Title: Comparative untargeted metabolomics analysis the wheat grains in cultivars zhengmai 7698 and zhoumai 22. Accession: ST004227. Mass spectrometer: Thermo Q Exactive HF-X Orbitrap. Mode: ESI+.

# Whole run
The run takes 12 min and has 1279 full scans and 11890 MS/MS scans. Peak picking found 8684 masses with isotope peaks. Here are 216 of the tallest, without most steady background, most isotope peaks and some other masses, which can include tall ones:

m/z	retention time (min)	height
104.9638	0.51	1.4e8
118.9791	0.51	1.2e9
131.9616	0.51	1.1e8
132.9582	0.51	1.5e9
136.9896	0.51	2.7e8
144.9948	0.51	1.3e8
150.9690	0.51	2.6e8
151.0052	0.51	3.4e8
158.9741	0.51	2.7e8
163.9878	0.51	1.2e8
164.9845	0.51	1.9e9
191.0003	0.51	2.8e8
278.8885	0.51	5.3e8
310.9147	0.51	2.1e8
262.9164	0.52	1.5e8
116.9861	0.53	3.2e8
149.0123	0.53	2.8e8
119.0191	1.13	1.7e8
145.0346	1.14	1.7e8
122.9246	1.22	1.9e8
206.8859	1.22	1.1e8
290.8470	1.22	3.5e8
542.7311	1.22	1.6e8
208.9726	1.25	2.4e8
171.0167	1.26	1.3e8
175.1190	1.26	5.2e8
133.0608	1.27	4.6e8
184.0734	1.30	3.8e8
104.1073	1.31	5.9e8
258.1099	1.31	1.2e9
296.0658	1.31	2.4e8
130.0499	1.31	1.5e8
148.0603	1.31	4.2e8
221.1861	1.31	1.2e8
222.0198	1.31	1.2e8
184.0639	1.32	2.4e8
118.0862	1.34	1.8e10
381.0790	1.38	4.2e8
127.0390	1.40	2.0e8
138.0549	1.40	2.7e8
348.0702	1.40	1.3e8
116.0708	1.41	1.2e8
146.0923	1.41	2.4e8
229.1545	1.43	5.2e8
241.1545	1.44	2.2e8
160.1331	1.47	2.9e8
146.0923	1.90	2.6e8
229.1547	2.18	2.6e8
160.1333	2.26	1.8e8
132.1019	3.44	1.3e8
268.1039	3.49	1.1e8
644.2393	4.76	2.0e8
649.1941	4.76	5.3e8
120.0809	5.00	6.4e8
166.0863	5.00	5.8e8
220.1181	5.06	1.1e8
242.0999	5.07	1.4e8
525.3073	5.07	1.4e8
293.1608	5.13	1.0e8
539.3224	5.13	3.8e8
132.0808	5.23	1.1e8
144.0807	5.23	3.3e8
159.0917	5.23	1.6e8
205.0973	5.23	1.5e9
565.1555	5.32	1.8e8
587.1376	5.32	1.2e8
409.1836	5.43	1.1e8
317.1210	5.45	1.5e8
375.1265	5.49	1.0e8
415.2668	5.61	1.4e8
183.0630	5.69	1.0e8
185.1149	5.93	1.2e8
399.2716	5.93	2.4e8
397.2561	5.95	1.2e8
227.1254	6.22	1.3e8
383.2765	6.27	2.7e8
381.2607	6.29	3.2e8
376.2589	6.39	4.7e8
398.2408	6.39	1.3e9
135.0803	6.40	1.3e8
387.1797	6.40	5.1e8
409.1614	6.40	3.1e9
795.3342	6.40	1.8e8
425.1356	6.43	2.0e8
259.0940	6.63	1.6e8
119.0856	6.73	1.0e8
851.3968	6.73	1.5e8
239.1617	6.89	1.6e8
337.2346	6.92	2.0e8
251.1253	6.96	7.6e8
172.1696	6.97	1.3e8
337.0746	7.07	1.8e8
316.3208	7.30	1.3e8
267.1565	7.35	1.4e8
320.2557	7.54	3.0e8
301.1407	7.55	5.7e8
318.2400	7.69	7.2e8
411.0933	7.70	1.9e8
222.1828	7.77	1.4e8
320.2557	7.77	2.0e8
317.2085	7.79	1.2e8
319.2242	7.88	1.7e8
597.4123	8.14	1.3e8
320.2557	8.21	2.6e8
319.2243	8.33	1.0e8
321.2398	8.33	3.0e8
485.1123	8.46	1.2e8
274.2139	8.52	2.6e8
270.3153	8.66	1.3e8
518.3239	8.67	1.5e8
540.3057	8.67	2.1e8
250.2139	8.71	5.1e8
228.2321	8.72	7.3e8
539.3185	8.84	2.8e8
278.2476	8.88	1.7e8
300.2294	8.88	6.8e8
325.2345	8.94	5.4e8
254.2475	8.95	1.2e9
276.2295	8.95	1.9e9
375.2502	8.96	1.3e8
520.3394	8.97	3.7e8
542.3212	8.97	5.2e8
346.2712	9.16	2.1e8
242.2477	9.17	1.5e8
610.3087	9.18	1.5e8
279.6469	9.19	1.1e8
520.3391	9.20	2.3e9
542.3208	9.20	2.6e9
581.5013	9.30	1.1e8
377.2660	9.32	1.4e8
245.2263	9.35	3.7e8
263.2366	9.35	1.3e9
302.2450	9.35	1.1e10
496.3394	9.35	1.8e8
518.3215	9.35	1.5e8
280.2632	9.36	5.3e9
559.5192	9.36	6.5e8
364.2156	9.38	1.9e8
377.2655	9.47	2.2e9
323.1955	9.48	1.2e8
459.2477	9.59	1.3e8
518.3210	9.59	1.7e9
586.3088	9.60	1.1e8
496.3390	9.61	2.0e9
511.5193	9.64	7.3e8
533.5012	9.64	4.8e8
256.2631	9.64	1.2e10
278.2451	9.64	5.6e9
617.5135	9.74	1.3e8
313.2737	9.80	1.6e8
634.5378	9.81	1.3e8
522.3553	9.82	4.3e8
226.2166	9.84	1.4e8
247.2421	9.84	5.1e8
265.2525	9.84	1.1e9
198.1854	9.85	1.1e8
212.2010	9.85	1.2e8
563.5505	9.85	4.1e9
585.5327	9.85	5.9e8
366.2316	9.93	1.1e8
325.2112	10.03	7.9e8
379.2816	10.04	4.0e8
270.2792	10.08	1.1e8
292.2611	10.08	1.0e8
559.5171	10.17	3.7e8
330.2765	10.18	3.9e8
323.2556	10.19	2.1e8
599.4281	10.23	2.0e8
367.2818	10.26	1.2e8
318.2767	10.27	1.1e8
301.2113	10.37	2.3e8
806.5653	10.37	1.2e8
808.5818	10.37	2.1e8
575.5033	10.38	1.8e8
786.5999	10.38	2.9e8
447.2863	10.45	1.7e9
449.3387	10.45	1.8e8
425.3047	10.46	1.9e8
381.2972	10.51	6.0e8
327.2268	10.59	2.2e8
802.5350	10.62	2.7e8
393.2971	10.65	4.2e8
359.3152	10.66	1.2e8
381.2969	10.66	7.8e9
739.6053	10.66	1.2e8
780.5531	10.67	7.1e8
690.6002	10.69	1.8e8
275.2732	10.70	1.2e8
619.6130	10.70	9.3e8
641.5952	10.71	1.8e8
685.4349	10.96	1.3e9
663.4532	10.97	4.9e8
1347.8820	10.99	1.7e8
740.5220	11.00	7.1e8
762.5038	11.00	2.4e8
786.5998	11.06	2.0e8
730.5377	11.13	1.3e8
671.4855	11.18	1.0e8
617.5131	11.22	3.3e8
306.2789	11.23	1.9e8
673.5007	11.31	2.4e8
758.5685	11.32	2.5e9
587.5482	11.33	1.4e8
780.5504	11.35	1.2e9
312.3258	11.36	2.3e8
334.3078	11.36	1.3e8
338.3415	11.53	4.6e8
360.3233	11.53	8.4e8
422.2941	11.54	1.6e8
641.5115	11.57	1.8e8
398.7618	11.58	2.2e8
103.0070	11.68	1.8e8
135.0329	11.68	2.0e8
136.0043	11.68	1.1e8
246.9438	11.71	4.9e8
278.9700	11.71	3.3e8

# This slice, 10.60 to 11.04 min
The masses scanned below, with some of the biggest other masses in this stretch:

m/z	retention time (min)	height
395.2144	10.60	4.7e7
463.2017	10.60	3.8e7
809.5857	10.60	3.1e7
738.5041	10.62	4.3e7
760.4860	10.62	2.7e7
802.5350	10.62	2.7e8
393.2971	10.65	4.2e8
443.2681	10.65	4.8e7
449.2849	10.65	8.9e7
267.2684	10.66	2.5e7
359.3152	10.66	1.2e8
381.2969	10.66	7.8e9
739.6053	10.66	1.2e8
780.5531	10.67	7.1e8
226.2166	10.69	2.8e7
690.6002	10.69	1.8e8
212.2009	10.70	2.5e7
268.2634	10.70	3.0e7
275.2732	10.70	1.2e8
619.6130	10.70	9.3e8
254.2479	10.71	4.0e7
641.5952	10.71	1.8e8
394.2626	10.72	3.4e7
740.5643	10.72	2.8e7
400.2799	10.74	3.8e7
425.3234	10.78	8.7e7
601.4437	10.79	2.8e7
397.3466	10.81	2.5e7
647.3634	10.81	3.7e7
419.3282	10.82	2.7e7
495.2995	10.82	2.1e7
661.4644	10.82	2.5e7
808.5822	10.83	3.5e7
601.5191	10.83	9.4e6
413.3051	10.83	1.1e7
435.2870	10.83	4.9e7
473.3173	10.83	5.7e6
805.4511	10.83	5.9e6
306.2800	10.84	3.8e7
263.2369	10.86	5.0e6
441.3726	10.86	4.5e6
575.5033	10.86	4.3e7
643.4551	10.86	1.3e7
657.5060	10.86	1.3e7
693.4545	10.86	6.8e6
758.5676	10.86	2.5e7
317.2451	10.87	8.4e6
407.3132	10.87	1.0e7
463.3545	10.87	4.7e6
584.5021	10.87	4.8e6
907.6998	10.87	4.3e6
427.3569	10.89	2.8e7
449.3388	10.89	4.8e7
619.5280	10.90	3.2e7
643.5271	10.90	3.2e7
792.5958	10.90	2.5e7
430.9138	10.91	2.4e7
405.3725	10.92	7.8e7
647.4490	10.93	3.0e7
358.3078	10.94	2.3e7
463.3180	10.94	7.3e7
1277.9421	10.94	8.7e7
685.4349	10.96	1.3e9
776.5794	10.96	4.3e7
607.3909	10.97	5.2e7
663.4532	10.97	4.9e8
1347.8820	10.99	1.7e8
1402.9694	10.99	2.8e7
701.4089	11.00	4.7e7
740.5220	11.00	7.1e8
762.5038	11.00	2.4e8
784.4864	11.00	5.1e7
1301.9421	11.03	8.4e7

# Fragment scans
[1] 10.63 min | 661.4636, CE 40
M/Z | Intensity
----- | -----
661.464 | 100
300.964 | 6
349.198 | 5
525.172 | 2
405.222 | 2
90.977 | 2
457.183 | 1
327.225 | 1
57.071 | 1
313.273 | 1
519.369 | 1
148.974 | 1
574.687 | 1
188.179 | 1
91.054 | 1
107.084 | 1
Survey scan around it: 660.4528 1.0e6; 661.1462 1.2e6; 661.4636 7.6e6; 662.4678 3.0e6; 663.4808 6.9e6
Ion formula C37H66NaO8+; adduct and structure open. This scan alone may not settle the call.

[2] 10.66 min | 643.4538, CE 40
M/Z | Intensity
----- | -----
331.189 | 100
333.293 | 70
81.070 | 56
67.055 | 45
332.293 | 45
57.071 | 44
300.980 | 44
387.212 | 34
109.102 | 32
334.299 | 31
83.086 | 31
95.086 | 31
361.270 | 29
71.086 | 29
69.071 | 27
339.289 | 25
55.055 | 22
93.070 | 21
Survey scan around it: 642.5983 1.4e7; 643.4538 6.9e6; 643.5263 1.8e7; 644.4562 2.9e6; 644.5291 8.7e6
Tentative composition C37H64NaO7+. Another ion of the same compound would help confirm this. Estimated probability 0.53. The spectrum may be mixed.
Peaks: 331.189: C18H28NaO4+ | 109.102: C8H13+ | 95.086: C7H11+ | 93.070: C7H9+ | 83.086: C6H11+ | 81.070: C6H9+ | 71.086: C5H11+ | 69.071: C5H9+ | 67.055: C5H7+ | 57.071: C4H9+ | 55.055: C4H7+

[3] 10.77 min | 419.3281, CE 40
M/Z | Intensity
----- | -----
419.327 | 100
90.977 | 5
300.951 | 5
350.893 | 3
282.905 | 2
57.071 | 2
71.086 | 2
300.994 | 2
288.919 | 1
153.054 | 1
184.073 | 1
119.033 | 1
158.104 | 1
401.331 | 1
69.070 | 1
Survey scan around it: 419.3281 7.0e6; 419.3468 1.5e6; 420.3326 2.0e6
Ion formula C28H44NaO+; adduct and structure open. Another ion of the same compound would help confirm this.

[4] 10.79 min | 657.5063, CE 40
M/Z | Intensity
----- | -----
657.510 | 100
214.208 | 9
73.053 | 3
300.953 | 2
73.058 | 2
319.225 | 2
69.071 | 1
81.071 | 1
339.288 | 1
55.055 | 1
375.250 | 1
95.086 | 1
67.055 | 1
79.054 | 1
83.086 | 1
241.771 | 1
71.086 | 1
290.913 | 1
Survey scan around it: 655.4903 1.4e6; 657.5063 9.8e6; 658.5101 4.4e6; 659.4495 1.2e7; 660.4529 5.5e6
Ion formula C39H70NaO6+; adduct and structure open. This scan alone may not settle the call.

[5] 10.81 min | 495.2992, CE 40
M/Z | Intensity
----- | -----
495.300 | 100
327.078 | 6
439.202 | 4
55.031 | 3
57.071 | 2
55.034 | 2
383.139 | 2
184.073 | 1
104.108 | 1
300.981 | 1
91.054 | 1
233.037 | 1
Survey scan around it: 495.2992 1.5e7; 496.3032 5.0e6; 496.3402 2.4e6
Ion formula C29H45NaO3P+; adduct and structure open. Another ion of the same compound would help confirm this.

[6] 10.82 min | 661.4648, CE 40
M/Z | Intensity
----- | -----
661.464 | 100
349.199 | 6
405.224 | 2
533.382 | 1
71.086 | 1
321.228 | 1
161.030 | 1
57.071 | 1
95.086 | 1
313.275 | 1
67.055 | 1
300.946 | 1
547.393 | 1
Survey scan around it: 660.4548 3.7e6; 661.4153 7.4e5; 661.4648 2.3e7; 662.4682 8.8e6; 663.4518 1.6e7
Likely formula C37H66O8 ([M+Na]+, ion C37H66NaO8+). Estimated probability 0.94.
Ranked candidates for C37H66O8 [M+Na]+: CCCCCCCCCCCCCCCC(=O)OCC(O)COC(=O)CC=CCC1C(O)CC(O)C1C=CC(O)CCCCC (7%) | CCCCCC(O)C=CC1C(O)CC(O)C1CC=CCC(=O)OCC(O)COC(=O)CCCCCCCCCCCCC(C)C (6%) | not listed (87%)
Peaks: 661.464: C37H66NaO8+ precursor | 533.382: C30H54NaO6+ | 405.224: C21H34NaO6+ | 349.199: C18H30NaO5+ | 321.228: C16H33O6+ | 313.275: C19H37O3+ | 95.086: C7H11+ | 71.086: C5H11+ | 67.055: C5H7+ | 57.071: C4H9+

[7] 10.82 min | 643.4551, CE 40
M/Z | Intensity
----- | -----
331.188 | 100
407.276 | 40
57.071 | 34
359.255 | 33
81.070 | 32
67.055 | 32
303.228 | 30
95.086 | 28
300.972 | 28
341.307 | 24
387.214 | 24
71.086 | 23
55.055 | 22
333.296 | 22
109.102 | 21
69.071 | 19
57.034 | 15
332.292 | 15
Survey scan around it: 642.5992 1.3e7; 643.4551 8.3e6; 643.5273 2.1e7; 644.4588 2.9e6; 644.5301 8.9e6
Tentative composition C37H64NaO7+. Estimated probability 0.51. The spectrum may be mixed.
Peaks: 407.276: C22H40NaO5+ | 387.214: C21H32NaO5+ | 359.255: C21H36NaO3+ | 341.307: C21H41O3+ | 331.188: C18H28NaO4+ | 109.102: C8H13+ | 95.086: C7H11+ | 81.070: C6H9+ | 71.086: C5H11+ | 69.071: C5H9+ | 67.055: C5H7+ | 57.071: C4H9+ | 57.034: C3H5O+ | 55.055: C4H7+

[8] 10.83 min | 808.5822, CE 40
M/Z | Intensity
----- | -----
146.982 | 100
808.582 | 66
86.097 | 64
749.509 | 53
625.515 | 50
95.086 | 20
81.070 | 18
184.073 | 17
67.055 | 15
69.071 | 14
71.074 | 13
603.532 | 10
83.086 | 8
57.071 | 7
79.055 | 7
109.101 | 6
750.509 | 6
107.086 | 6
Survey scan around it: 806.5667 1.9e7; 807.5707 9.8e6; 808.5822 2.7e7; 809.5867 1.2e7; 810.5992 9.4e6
Tentative composition C44H84NNaO8P+. Estimated probability 0.77.
Peaks: 808.582: C44H84NNaO8P+ precursor | 750.509: C40H74NNaO8P+ (C4H10 lost) | 749.509: C41H75NaO8P+ (C3H9N lost) | 603.532: C37H72NaO4+ | 146.982: C2H5NaO4P+ | 109.101: C8H13+ | 107.086: C8H11+ | 95.086: C7H11+ | 86.097: C5H12N+ | 83.086: C6H11+ | 81.070: C6H9+ | 79.055: C6H7+ | 69.071: C5H9+ | 67.055: C5H7+ | 57.071: C4H9+

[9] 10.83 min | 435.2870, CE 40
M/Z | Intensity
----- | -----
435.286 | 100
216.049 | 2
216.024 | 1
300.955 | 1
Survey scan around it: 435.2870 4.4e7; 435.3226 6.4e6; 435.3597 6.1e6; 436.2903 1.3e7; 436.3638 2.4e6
Ion formula C27H40NaO3+; adduct and structure open. Another ion of the same compound would help confirm this.

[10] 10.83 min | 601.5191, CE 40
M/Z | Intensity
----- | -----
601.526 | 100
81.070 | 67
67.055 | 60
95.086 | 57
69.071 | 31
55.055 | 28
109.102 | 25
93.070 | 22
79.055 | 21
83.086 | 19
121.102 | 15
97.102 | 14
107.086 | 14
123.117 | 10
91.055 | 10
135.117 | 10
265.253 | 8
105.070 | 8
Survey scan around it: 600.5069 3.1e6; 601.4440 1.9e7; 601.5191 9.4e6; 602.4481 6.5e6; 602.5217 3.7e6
Likely formula C39H70O5 ([M+H-H2O]+, ion C39H69O4+). Estimated probability 0.91. Likely class: Glycerolipids.
Peaks: 601.526: C39H69O4+ precursor | 265.253: C18H33O+ | 135.117: C10H15+ | 123.117: C9H15+ | 121.102: C9H13+ | 109.102: C8H13+ | 107.086: C8H11+ | 105.070: C8H9+ | 97.102: C7H13+ | 95.086: C7H11+ | 93.070: C7H9+ | 91.055: C7H7+ | 83.086: C6H11+ | 81.070: C6H9+ | 79.055: C6H7+ | 69.071: C5H9+ | 67.055: C5H7+ | 55.055: C4H7+

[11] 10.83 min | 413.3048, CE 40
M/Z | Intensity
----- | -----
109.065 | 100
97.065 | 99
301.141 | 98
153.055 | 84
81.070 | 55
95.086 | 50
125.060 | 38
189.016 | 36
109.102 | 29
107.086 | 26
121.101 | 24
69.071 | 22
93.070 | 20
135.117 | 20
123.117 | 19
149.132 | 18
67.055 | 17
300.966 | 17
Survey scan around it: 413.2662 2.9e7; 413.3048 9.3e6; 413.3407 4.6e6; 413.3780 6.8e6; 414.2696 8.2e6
Likely formula C27H40O3 ([M+H]+, ion C27H41O3+). Estimated probability 0.75. The spectrum may be mixed.
Ranked candidates for C27H40O3 [M+H]+: Testosterone cypionate, CC12CCC(=O)C=C1CCC1C2CCC2(C)C(OC(=O)CCC3CCCC3)CCC12 (8%) | CC(=CCCC(C)C1CCC2C3CCC4=CC(=O)CCC4(C)C3CCC12C)C(=O)O (4%) | not listed (88%)
Peaks: 153.055: C8H9O3+ | 149.132: C11H17+ | 135.117: C10H15+ | 125.060: C7H9O2+ | 123.117: C9H15+ | 121.101: C9H13+ | 109.102: C8H13+ | 109.065: C7H9O+ | 107.086: C8H11+ | 97.065: C6H9O+ | 95.086: C7H11+ | 93.070: C7H9+ | 81.070: C6H9+ | 69.071: C5H9+ | 67.055: C5H7+

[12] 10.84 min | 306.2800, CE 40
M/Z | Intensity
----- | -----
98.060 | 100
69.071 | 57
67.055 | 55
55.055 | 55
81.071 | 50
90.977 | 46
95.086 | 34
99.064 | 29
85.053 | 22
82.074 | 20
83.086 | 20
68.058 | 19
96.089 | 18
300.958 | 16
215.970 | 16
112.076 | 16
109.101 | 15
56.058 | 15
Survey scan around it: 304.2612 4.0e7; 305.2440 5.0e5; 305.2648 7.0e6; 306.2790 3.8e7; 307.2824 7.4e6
Ion formula C20H36NO+; adduct and structure open. Estimated probability 0.99.
Peaks: 112.076: C6H10NO+ | 109.101: C8H13+ | 98.060: C5H8NO+ | 95.086: C7H11+ | 83.086: C6H11+ | 81.071: C6H9+ | 69.071: C5H9+ | 67.055: C5H7+ | 55.055: C4H7+

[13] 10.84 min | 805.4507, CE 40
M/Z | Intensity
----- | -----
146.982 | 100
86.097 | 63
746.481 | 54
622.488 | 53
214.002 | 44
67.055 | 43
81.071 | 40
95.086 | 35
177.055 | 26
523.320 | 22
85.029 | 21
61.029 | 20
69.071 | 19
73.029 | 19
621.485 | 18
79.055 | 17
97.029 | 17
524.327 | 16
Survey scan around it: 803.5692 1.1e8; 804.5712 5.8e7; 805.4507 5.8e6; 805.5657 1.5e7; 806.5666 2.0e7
Small ions: 97.029 C5H5O2+, 95.086 C7H11+, 86.097 C5H12N+, 85.029 C4H5O2+, 81.071 C6H9+, 79.055 C6H7+, 73.029 C3H5O2+, 69.071 C5H9+, 67.055 C5H7+, 61.029 C2H5O2+. No formula scored well. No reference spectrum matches. The spectrum may be mixed.

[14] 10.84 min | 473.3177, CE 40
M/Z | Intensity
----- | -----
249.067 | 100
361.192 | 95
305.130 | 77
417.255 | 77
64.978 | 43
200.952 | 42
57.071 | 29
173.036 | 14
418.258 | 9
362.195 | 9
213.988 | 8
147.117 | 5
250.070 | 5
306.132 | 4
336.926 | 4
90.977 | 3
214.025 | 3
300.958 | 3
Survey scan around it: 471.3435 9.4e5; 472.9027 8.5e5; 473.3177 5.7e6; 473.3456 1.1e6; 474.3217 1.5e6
Likely formula C29H45O3P ([M+H]+, ion C29H46O3P+). Estimated probability 0.90.
Ranked candidates for C29H45O3P [M+H]+: CC(C)(C)c1ccc(OP(C)(=O)Oc2ccc(C(C)(C)C)cc2C(C)(C)C)c(C(C)(C)C)c1 (25%) | bis(2,4-ditert-butylphenyl) methyl phosphite, COP(Oc1ccc(C(C)(C)C)cc1C(C)(C)C)Oc1ccc(C(C)(C)C)cc1C(C)(C)C (14%) | Cc1cc(C(C)(C)C)c(OP(O)Oc2ccc(C(C)(C)C)cc2C(C)(C)C)c(C(C)(C)C)c1 (11%) | not listed (50%)
Peaks: 417.255: C25H38O3P+ (C4H8 lost) | 361.192: C21H30O3P+ | 305.130: C17H22O3P+ | 249.067: C13H14O3P+ | 173.036: C7H10O3P+ | 147.117: C11H15+ | 57.071: C4H9+

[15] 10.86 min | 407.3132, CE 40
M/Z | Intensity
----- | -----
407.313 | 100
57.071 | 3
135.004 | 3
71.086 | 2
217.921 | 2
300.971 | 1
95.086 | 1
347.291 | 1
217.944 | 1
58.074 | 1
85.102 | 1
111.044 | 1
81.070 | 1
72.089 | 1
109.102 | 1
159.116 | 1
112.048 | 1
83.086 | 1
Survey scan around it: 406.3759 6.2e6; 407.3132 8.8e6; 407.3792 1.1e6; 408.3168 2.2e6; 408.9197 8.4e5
Small ions: 109.102 C8H13+, 95.086 C7H11+, 85.102 C6H13+, 83.086 C6H11+, 81.070 C6H9+, 71.086 C5H11+, 57.071 C4H9+. No formula scored well. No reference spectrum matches.

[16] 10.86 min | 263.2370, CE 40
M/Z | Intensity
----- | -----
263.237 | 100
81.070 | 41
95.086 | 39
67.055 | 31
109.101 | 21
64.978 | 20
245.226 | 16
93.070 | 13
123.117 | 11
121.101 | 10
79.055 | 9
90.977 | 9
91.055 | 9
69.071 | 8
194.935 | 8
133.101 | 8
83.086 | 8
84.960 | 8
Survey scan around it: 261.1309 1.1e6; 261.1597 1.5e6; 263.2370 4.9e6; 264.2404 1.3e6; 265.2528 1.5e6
Ion formula C18H31O+; adduct and structure open. Estimated probability 1.00.
Peaks: 263.237: C18H31O+ precursor | 245.226: C18H29+ (H2O lost) | 133.101: C10H13+ | 123.117: C9H15+ | 121.101: C9H13+ | 109.101: C8H13+ | 95.086: C7H11+ | 93.070: C7H9+ | 91.055: C7H7+ | 83.086: C6H11+ | 81.070: C6H9+ | 79.055: C6H7+ | 69.071: C5H9+ | 67.055: C5H7+

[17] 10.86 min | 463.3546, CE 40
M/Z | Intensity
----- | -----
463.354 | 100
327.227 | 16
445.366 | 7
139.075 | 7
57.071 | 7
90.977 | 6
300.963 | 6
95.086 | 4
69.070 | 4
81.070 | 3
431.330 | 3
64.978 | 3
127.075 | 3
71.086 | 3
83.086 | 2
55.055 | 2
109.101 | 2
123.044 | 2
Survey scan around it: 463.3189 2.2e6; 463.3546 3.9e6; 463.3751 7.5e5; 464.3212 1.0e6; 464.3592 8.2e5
Ion formula C30H48NaO2+; adduct and structure open. Estimated probability 0.98. Likely class: Prenol lipids. Another ion of the same compound would help confirm this. The spectrum may be mixed.
Peaks: 463.354: C30H48NaO2+ precursor | 431.330: C29H44NaO+ (CH4O lost) | 139.075: C8H11O2+ | 127.075: C7H11O2+ | 123.044: C7H7O2+ | 109.101: C8H13+ | 95.086: C7H11+ | 83.086: C6H11+ | 81.070: C6H9+ | 71.086: C5H11+ | 69.070: C5H9+ | 57.071: C4H9+ | 55.055: C4H7+

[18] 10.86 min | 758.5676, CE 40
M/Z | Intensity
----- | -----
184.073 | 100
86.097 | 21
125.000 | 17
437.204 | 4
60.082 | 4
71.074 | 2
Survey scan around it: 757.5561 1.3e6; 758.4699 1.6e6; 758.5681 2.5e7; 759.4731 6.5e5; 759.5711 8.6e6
Lipid: PC 34:2 (C42H80NO8P, [M+H]+). Sum composition; the individual chains are not resolved.
Peaks: 184.073: C5H15NO4P+ | 125.000: C2H6O4P+ | 86.097: C5H12N+

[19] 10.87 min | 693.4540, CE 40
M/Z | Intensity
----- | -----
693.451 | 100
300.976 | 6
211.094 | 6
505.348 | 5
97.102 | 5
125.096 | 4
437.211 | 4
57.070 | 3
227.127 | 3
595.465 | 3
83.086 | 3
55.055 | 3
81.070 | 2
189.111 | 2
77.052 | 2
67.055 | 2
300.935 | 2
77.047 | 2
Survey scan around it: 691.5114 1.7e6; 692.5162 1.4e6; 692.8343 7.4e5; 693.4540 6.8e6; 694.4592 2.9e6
Small ions: 97.102 C7H13+, 83.086 C6H11+, 81.070 C6H9+, 67.055 C5H7+, 57.070 C4H9+, 55.055 C4H7+. No formula scored well. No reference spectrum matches.

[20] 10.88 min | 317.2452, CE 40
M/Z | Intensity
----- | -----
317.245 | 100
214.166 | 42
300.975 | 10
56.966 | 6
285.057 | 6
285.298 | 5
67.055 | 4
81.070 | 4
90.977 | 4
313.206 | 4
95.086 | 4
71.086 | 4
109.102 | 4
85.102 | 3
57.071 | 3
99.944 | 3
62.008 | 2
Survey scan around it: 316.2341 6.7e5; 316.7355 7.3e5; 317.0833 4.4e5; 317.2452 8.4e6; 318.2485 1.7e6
Small ions: 109.102 C8H13+, 95.086 C7H11+, 85.102 C6H13+, 81.070 C6H9+, 71.086 C5H11+, 67.055 C5H7+, 57.071 C4H9+. No formula scored well. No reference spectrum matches.

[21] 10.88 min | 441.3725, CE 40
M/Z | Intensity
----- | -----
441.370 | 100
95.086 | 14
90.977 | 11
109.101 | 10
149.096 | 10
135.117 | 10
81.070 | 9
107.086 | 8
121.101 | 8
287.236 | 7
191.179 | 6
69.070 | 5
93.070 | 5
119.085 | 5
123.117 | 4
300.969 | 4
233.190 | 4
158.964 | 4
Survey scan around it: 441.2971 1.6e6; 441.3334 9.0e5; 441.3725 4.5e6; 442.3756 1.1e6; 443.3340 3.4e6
Small ions: 135.117 C10H15+, 123.117 C9H15+, 121.101 C9H13+, 119.085 C9H11+, 109.101 C8H13+, 107.086 C8H11+, 95.086 C7H11+, 93.070 C7H9+, 81.070 C6H9+, 69.070 C5H9+. No formula scored well. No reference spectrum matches.

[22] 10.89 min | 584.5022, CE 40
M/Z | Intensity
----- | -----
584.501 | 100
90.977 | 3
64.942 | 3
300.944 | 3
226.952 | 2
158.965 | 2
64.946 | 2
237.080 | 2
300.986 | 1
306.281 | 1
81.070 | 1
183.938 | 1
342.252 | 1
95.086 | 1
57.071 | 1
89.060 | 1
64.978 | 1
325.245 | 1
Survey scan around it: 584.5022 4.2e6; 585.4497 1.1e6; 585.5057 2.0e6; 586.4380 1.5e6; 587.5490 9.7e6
Likely inorganic or metal-containing ion. Estimated probability 0.65.

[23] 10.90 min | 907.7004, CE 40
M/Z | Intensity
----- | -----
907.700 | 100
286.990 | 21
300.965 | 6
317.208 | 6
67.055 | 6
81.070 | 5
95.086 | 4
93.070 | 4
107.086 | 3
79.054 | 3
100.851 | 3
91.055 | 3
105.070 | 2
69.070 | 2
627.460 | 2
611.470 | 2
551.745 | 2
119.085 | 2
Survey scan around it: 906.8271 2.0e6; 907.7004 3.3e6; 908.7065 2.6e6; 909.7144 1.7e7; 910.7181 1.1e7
Small ions: 107.086 C8H11+, 105.070 C8H9+, 95.086 C7H11+, 93.070 C7H9+, 91.055 C7H7+, 81.070 C6H9+, 79.054 C6H7+, 69.070 C5H9+, 67.055 C5H7+. No formula scored well. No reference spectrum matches.

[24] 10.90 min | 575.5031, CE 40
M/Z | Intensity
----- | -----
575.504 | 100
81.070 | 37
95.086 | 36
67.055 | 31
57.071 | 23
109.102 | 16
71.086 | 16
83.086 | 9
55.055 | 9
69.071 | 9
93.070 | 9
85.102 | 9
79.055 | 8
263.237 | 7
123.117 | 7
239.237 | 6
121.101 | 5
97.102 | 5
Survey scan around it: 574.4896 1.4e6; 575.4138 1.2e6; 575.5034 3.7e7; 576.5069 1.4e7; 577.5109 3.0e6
Ion formula C37H67O4+; adduct and structure open. Estimated probability 1.00.
Peaks: 575.504: C37H67O4+ precursor | 263.237: C18H31O+ | 239.237: C16H31O+ | 123.117: C9H15+ | 121.101: C9H13+ | 109.102: C8H13+ | 97.102: C7H13+ | 95.086: C7H11+ | 93.070: C7H9+ | 85.102: C6H13+ | 83.086: C6H11+ | 81.070: C6H9+ | 79.055: C6H7+ | 71.086: C5H11+ | 69.071: C5H9+ | 67.055: C5H7+ | 57.071: C4H9+ | 55.055: C4H7+

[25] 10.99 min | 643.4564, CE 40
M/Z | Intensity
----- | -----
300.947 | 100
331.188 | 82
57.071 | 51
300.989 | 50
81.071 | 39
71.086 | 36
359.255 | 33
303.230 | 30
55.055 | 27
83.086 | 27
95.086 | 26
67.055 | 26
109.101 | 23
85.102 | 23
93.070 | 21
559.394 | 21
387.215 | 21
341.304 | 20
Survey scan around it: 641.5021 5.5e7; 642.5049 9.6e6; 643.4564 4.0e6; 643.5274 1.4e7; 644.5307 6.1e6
Tentative composition C37H64NaO7+. Another ion of the same compound would help confirm this. Estimated probability 0.51. The spectrum may be mixed.
Peaks: 387.215: C21H32NaO5+ | 359.255: C21H36NaO3+ | 331.188: C18H28NaO4+ | 303.230: C18H32NaO2+ | 109.101: C8H13+ | 95.086: C7H11+ | 93.070: C7H9+ | 85.102: C6H13+ | 83.086: C6H11+ | 81.071: C6H9+ | 71.086: C5H11+ | 67.055: C5H7+ | 57.071: C4H9+ | 55.055: C4H7+

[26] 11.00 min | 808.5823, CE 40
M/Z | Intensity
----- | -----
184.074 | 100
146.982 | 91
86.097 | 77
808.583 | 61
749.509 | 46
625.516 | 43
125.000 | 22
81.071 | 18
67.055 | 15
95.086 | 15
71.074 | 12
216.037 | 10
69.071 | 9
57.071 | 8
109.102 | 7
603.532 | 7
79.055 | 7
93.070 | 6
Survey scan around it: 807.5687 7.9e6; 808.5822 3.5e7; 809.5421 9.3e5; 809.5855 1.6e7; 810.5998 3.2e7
Tentative composition C44H84NNaO8P+. Estimated probability 0.81.
Peaks: 808.583: C44H84NNaO8P+ precursor | 749.509: C41H75NaO8P+ (C3H9N lost) | 603.532: C37H72NaO4+ | 146.982: C2H5NaO4P+ | 109.102: C8H13+ | 95.086: C7H11+ | 93.070: C7H9+ | 86.097: C5H12N+ | 81.071: C6H9+ | 79.055: C6H7+ | 69.071: C5H9+ | 67.055: C5H7+ | 57.071: C4H9+

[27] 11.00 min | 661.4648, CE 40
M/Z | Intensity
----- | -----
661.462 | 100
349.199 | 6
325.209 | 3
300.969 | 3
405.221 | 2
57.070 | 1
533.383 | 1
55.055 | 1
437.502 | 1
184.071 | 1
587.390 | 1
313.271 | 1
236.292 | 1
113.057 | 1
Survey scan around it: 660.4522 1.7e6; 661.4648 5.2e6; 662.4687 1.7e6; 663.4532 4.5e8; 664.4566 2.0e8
Small ions: 57.070 C4H9+, 55.055 C4H7+. No formula scored well. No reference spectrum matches.

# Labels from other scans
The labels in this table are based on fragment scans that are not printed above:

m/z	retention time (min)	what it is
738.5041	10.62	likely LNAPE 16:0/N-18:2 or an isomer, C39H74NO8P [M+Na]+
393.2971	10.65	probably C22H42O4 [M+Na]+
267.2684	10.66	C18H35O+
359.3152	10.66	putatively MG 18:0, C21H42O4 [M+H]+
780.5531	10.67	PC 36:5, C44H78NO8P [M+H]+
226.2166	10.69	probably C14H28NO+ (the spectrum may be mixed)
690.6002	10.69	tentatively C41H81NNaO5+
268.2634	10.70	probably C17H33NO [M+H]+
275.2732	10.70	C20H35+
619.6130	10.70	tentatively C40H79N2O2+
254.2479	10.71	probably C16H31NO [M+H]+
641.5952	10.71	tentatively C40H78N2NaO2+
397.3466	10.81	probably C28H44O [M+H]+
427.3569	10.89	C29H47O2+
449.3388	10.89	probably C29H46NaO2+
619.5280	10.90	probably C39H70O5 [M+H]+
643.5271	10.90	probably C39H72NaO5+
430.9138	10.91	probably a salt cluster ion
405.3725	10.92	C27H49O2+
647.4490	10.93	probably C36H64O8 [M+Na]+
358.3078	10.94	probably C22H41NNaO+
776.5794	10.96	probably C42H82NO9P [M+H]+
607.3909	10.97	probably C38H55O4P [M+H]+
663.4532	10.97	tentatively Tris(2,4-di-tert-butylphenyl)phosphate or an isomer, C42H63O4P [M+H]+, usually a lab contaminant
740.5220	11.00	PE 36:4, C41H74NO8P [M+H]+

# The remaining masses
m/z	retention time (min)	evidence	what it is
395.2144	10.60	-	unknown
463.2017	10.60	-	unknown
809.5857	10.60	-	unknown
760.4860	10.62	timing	probably [M+2Na-H]+ of the molecule that gives 738.5041 (likely LNAPE 16:0/N-18:2 or an isomer)
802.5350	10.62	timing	probably [M+Na]+ of the molecule that gives 780.5531 (PC 36:5)
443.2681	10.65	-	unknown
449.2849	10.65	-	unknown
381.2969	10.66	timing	probably [M+Na]+ of the molecule that gives 359.3152 (putatively MG 18:0)
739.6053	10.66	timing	probably [2M+Na]+ of the molecule that gives 359.3152 (putatively MG 18:0)
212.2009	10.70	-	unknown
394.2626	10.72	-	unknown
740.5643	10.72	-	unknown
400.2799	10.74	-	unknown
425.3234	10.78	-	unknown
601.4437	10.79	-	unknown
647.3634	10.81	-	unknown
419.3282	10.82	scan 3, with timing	probably [M+Na]+ of the molecule that gives 397.3466 (C28H44O)
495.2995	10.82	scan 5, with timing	probably [M+Na]+ of the molecule that gives 473.3173 (C29H45O3P)
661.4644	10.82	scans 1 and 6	probably C37H66O8 [M+Na]+
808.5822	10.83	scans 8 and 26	tentatively C44H84NNaO8P+
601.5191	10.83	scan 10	probably C39H70O5 [M+H-H2O]+
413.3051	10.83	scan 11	probably C27H40O3 [M+H]+ (the spectrum may be mixed)
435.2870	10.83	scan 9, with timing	probably [M+Na]+ of the molecule that gives 413.3051 (C27H40O3)
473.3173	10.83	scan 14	probably C29H45O3P [M+H]+
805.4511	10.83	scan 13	unknown
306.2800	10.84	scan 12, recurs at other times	C20H36NO+ (perhaps background, or a peak's tail)
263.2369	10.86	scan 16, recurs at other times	C18H31O+ (perhaps background, or a peak's tail)
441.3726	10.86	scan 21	unknown
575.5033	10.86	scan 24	C37H67O4+
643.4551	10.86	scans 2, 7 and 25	tentatively C37H64NaO7+ (the spectrum may be mixed)
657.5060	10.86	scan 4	probably C39H70NaO6+
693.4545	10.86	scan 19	unknown
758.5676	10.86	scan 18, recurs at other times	PC 34:2, C42H80NO8P [M+H]+ (perhaps background, or a peak's tail)
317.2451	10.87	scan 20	unknown
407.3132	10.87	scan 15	unknown
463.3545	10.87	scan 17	probably C30H48NaO2+ (the spectrum may be mixed)
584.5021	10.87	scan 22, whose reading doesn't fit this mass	unknown
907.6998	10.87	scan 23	unknown
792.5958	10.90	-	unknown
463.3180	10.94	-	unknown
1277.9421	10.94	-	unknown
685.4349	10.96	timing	probably [M+Na]+ of the molecule that gives 663.4532 (tentatively Tris(2,4-di-tert-butylphenyl)phosphate or an isomer), usually a lab contaminant
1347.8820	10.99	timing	probably [2M+Na]+ of the molecule that gives 663.4532 (tentatively Tris(2,4-di-tert-butylphenyl)phosphate or an isomer), usually a lab contaminant
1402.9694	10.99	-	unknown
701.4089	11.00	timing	probably [M+K]+ of the molecule that gives 663.4532 (tentatively Tris(2,4-di-tert-butylphenyl)phosphate or an isomer), usually a lab contaminant
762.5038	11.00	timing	probably [M+Na]+ of the molecule that gives 740.5220 (PE 36:4)
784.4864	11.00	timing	probably [M+2Na-H]+ of the molecule that gives 740.5220 (PE 36:4)
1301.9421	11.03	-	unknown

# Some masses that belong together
- At 10.62 min, 2 masses probably come from one molecule, likely LNAPE 16:0/N-18:2 or an isomer (C39H74NO8P): 738.5041 [M+Na]+ and 760.4860 [M+2Na-H]+.
- At 10.66 min, 3 masses probably come from one molecule, putatively MG 18:0 (C21H42O4): 359.3152 [M+H]+, 381.2969 [M+Na]+ and 739.6053 [2M+Na]+.
- At 10.67 min, 2 masses probably come from one molecule, PC 36:5 (C44H78NO8P): 780.5531 [M+H]+ and 802.5350 [M+Na]+.
- At 10.81 min, 2 masses probably come from one molecule, C28H44O: 397.3466 [M+H]+ and 419.3282 [M+Na]+.
- At 10.83 min, 2 masses probably come from one molecule, C27H40O3: 413.3051 [M+H]+ and 435.2870 [M+Na]+.
- At 10.83 min, 2 masses probably come from one molecule, C29H45O3P: 473.3173 [M+H]+ and 495.2995 [M+Na]+.
- At 10.97 min, 4 masses probably come from one molecule, tentatively Tris(2,4-di-tert-butylphenyl)phosphate or an isomer (C42H63O4P), usually a lab contaminant: 663.4532 [M+H]+, 685.4349 [M+Na]+, 701.4089 [M+K]+ and 1347.8820 [2M+Na]+.
- At 11.00 min, 3 masses probably come from one molecule, PE 36:4 (C41H74NO8P): 740.5220 [M+H]+, 762.5038 [M+Na]+ and 784.4864 [M+2Na-H]+.